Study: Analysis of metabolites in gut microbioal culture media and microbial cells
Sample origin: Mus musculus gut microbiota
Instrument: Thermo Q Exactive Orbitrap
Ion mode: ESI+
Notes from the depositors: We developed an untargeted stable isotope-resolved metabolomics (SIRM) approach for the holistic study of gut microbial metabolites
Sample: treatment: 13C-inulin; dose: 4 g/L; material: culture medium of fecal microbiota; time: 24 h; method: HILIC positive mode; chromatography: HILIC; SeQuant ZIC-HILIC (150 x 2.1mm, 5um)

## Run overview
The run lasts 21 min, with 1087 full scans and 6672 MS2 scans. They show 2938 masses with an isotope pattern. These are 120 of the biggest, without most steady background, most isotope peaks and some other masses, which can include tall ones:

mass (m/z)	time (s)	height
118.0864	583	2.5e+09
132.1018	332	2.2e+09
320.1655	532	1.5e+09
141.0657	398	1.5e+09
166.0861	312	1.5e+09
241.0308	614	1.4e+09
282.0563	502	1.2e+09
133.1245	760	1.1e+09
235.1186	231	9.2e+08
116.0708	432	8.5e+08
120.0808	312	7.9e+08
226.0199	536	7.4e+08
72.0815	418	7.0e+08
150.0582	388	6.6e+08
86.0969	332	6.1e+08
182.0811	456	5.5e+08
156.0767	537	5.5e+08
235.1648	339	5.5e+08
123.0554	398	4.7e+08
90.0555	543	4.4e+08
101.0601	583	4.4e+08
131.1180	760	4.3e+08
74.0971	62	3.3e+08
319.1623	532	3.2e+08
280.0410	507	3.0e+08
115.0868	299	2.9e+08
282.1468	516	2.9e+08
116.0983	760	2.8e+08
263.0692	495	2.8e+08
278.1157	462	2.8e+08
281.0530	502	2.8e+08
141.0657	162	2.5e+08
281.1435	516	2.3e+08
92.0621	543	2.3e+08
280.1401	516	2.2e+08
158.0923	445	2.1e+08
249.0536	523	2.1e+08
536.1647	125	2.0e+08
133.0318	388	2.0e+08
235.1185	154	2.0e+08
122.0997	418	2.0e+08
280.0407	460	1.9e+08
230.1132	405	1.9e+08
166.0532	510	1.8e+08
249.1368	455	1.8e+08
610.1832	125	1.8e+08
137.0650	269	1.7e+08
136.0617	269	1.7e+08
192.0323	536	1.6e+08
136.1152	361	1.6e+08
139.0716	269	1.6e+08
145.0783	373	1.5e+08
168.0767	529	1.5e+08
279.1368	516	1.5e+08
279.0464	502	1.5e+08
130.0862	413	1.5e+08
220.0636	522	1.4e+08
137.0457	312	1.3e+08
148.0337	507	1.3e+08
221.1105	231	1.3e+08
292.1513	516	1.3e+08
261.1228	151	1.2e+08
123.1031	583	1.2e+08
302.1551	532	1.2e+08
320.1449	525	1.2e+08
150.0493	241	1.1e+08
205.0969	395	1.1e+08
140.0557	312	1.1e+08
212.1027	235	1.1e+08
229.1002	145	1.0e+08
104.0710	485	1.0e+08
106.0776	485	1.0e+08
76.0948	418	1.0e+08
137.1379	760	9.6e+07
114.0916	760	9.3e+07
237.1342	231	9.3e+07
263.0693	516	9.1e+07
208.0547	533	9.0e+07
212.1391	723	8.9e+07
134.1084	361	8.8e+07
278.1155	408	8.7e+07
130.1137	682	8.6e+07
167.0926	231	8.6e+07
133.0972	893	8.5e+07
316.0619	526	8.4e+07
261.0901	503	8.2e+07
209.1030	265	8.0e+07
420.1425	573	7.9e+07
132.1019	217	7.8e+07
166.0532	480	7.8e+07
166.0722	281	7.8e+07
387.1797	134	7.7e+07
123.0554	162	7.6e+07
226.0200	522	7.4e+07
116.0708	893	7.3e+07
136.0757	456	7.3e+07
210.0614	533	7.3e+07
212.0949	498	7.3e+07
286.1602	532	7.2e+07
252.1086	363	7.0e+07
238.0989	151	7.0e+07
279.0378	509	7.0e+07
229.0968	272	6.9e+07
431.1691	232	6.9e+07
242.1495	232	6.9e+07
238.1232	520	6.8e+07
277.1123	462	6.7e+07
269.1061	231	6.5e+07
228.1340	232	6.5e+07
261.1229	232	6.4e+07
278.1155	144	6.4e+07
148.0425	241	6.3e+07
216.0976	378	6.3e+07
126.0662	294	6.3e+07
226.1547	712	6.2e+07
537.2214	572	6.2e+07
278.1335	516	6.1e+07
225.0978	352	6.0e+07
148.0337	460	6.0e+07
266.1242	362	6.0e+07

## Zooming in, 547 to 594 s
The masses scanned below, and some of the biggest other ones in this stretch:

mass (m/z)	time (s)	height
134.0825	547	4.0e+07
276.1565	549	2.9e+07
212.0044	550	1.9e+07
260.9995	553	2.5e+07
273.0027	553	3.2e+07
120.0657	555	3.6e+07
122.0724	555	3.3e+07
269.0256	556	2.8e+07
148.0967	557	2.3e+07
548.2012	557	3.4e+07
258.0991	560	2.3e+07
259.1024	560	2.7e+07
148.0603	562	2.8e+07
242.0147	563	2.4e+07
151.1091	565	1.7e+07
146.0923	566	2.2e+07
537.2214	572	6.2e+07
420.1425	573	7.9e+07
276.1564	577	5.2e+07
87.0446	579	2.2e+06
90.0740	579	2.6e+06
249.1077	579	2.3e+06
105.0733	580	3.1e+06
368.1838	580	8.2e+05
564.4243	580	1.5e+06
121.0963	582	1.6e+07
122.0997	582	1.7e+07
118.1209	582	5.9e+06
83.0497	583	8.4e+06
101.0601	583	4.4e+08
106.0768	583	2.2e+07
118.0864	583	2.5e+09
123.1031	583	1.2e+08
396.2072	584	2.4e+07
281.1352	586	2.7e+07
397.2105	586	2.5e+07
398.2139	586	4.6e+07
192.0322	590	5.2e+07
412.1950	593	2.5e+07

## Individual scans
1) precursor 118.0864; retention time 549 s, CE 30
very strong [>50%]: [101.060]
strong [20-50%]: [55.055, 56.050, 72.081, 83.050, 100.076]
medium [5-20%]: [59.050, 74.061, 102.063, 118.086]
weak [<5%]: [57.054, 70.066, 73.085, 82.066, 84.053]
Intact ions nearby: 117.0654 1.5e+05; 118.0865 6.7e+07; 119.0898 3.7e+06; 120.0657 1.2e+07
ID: Tentative: 5-aminopentanoate (C5H11NO2, [M+H]+), NCCCCC(=O)O, or a close isomer. Alternative with the same formula: 3-Amino-2,2-dimethylpropanoic acid (CC(C)(CN)C(=O)O).
Fragment ions: 55.055 = C4H7+; 56.050 = C3H6N+; 59.050 = C3H7O+; 72.081 = C4H10N+; 82.066 = C5H8N+; 83.050 = C5H7O+; 100.076 = C5H10NO+; 101.060 = C5H9O2+; 118.086 = C5H12NO2+ precursor

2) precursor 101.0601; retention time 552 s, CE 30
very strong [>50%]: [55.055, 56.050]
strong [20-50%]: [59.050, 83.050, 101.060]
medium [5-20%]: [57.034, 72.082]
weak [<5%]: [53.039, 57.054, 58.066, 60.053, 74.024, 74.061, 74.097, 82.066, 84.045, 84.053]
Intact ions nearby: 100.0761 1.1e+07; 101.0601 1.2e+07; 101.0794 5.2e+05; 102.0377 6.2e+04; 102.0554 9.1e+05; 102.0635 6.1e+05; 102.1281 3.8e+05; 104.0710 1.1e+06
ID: Comes out with scan 1, and the two masses fit one molecule, C5H11NO2, as [M+H]+ there and [M+H-NH3]+ here. That would make the ion C5H9O2+.
Fragment ions: 55.055 = C4H7+; 57.034 = C3H5O+; 59.050 = C3H7O+; 83.050 = C5H7O+; 101.060 = C5H9O2+ precursor
Chance of each structure for C5H8O2 [M+H]+: 0.36 5-valerolactone, O=C1CCCCO1; 0.05 4-pentenoic acid, C=CCCC(=O)O; 0.05 Gamma-Valerolactone, CC1CCC(=O)O1; 0.03 Glutaraldehyde, O=CCCCC=O; 0.51 none of these

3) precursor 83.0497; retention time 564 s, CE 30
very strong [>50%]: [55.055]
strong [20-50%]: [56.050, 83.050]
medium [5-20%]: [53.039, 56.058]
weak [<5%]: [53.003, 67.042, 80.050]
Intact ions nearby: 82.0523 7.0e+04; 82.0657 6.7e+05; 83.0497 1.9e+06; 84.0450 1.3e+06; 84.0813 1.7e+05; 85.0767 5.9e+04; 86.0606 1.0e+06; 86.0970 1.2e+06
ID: This mass peaks at the same time as that of scan 1, which has this ion among its fragments, so it may be a piece broken off in the ion source. Going by this scan only: Precursor loses CO to 55.055. Small ions: 55.055 C4H7+, 53.039 C4H5+.

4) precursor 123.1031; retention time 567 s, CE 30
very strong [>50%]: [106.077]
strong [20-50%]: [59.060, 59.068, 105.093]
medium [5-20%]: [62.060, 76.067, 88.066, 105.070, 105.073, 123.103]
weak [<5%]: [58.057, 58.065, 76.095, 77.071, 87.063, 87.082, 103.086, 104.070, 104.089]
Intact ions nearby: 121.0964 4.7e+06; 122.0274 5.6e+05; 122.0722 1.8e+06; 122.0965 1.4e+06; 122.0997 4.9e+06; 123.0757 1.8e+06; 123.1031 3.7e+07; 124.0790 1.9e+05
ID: Precursor loses NH3 to 106.077, H2O to 105.093, H2O + NH3 to 88.066.

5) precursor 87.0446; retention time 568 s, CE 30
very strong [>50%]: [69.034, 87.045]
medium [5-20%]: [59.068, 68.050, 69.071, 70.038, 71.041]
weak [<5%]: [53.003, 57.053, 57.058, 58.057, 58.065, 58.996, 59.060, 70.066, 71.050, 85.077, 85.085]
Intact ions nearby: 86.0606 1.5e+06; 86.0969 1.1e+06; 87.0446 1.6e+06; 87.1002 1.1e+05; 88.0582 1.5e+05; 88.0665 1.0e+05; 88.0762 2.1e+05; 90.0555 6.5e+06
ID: Precursor loses H2O to 69.034. Small ions: 69.034 C4H5O+. Ranked ion formulas (unconfirmed): C4H7O2+, score 0.81. If right, neutral C4H6O2, [M+H]+.

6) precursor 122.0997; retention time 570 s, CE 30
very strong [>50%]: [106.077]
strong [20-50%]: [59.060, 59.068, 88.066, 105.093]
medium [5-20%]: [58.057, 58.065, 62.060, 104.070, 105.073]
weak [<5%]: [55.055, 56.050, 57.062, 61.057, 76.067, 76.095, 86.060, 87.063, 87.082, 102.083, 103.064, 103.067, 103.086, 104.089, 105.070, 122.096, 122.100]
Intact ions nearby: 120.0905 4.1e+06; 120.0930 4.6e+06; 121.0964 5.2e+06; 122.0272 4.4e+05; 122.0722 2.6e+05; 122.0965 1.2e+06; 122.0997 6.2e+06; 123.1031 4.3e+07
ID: Precursor loses NH3 to 105.073.

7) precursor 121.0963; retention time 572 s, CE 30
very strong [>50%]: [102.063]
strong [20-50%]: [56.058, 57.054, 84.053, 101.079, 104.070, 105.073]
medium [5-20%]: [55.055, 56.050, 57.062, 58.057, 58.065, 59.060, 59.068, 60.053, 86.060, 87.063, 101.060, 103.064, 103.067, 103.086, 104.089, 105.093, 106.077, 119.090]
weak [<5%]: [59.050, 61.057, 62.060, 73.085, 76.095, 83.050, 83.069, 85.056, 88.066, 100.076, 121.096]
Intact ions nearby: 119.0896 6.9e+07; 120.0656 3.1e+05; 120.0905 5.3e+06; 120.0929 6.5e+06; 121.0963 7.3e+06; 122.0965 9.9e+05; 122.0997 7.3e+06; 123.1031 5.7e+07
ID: Precursor loses NH3 to 104.070. Small ions: 104.070 C4H10NO2+, 103.086 C4H11N2O+, 59.060 C2H7N2+, 58.065 C3H8N+.

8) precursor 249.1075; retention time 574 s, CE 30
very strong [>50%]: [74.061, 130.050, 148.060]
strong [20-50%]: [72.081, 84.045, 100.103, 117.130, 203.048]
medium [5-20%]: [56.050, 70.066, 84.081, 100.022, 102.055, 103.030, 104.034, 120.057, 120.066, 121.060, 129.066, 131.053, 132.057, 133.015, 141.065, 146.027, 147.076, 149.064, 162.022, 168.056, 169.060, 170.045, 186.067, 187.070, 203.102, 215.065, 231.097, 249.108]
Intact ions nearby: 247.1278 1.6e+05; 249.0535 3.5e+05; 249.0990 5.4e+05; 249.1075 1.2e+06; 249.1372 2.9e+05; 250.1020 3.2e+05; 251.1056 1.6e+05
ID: Likely formula C9H16N2O6 ([M+H]+, ion C9H17N2O6+). (p = 0.98).
Fragment ions: 56.050 = C3H6N+; 70.066 = C4H8N+; 72.081 = C4H10N+; 74.061 = C3H8NO+; 84.045 = C4H6NO+; 84.081 = C5H10N+; 102.055 = C4H8NO2+; 104.034 = C3H6NO3+; 120.057 = C8H8O+•; 120.066 = C4H10NO3+; 121.060 = C3H9N2O3+; 129.066 = C5H9N2O2+; 130.050 = C5H8NO3+; 147.076 = C5H11N2O3+; 148.060 = C5H10NO4+; 170.045 = C7H8NO4+; 203.102 = C8H15N2O4+; 231.097 = C9H15N2O5+; 249.108 = C9H17N2O6+ precursor
Chance of each structure for C9H16N2O6 [M+H]+: 0.14 Thr-Glu, CC(O)C(N)C(=O)NC(CCC(=O)O)C(=O)O; 0.86 none of these

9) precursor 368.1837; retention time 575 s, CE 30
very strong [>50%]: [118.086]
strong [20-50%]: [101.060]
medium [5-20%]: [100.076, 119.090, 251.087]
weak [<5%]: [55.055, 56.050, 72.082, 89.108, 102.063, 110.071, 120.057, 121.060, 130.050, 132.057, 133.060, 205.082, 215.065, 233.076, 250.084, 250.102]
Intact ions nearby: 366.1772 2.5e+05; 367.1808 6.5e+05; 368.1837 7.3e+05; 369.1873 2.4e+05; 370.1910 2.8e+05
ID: Small ions: 118.086 C5H12NO2+, 101.060 C5H9O2+, 100.076 C5H10NO+. Ranked ion formulas (unconfirmed): C22H26NO4+, score 0.25.

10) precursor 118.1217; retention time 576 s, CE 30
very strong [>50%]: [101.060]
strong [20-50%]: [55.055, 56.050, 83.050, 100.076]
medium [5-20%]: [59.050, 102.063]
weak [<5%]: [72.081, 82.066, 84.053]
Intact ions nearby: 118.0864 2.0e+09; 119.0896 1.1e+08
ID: Small ions: 59.050 C3H7O+. The spectrum may be mixed.

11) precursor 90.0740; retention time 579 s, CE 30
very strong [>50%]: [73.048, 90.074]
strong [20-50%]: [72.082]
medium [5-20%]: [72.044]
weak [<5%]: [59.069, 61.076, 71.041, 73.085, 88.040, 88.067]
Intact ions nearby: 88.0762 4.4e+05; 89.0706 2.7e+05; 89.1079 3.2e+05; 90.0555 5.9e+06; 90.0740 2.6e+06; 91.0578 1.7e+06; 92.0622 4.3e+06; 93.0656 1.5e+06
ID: Likely siloxane background ion. (p = 0.95) The spectrum may be mixed.

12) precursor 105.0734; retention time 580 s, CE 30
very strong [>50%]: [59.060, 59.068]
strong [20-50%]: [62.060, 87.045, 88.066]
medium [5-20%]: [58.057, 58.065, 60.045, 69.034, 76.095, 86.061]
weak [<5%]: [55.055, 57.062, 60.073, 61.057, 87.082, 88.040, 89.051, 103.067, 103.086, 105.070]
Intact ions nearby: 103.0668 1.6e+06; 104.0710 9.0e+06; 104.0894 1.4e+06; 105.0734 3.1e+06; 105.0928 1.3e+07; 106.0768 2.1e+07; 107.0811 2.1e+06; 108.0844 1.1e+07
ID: Best ion formula, uncertain: C4H10NO2+. The selected precursor is its M+1 isotope peak. The spectrum may be mixed.

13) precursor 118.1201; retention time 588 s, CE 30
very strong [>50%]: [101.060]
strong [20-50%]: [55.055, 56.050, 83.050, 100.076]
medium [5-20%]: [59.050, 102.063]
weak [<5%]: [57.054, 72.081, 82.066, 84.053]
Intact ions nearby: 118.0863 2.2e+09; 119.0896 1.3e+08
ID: No annotation. The spectrum may be mixed.

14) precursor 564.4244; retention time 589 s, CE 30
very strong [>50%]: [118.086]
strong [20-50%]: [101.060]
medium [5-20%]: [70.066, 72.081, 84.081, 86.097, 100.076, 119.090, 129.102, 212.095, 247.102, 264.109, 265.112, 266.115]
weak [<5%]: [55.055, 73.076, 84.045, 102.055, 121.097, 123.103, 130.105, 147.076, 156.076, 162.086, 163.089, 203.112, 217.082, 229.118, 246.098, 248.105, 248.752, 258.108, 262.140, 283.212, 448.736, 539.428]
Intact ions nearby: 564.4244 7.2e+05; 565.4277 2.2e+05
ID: Small ions: 118.086 C5H12NO2+, 101.060 C5H9O2+, 100.076 C5H10NO+, 86.097 C5H12N+, 84.081 C5H10N+, 72.081 C4H10N+, 70.066 C4H8N+.

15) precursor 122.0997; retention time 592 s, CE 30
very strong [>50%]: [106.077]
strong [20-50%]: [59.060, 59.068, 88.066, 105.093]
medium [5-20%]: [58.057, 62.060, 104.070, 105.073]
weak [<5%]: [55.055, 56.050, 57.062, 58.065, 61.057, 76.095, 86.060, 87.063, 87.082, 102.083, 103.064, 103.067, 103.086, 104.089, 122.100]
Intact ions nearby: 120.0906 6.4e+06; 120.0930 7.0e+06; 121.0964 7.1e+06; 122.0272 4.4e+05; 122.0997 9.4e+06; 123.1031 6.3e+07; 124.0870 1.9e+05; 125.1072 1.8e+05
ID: Precursor loses NH3 to 105.073.

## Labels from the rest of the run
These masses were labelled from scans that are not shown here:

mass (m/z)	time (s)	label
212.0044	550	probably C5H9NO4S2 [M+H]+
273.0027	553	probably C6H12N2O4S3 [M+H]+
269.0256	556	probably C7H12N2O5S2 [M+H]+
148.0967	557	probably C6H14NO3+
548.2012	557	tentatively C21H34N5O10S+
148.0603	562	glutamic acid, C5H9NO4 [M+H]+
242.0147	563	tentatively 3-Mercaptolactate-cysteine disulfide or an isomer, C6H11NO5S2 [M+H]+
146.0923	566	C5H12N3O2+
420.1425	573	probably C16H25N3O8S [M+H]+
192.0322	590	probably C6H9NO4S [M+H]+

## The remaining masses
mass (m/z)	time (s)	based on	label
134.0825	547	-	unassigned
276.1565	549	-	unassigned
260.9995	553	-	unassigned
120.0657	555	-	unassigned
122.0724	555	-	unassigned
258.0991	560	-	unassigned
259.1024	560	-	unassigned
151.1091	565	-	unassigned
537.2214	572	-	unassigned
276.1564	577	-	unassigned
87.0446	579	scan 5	unassigned
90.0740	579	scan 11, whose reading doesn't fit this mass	unassigned
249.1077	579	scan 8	probably C9H16N2O6 [M+H]+
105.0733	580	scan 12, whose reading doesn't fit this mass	unassigned
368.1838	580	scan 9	unassigned
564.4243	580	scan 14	unassigned
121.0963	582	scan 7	unassigned
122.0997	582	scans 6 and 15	unassigned
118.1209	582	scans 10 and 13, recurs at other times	unassigned (perhaps background, or a peak's tail)
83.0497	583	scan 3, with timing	probably an in-source fragment of the molecule that gives 118.0864 (tentatively 5-aminopentanoate or an isomer)
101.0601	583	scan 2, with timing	probably [M+H-NH3]+ of the molecule that gives 118.0864 (tentatively 5-aminopentanoate or an isomer)
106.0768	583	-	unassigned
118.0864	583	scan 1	tentatively 5-aminopentanoate or an isomer, C5H11NO2 [M+H]+
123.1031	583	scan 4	unassigned
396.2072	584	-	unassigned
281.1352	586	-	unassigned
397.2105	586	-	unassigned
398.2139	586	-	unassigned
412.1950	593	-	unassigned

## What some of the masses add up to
- At 583 s, 3 masses probably come from one molecule, tentatively 5-aminopentanoate or an isomer (C5H11NO2): 118.0864 [M+H]+, 101.0601 [M+H-NH3]+ and 83.0497 fragment.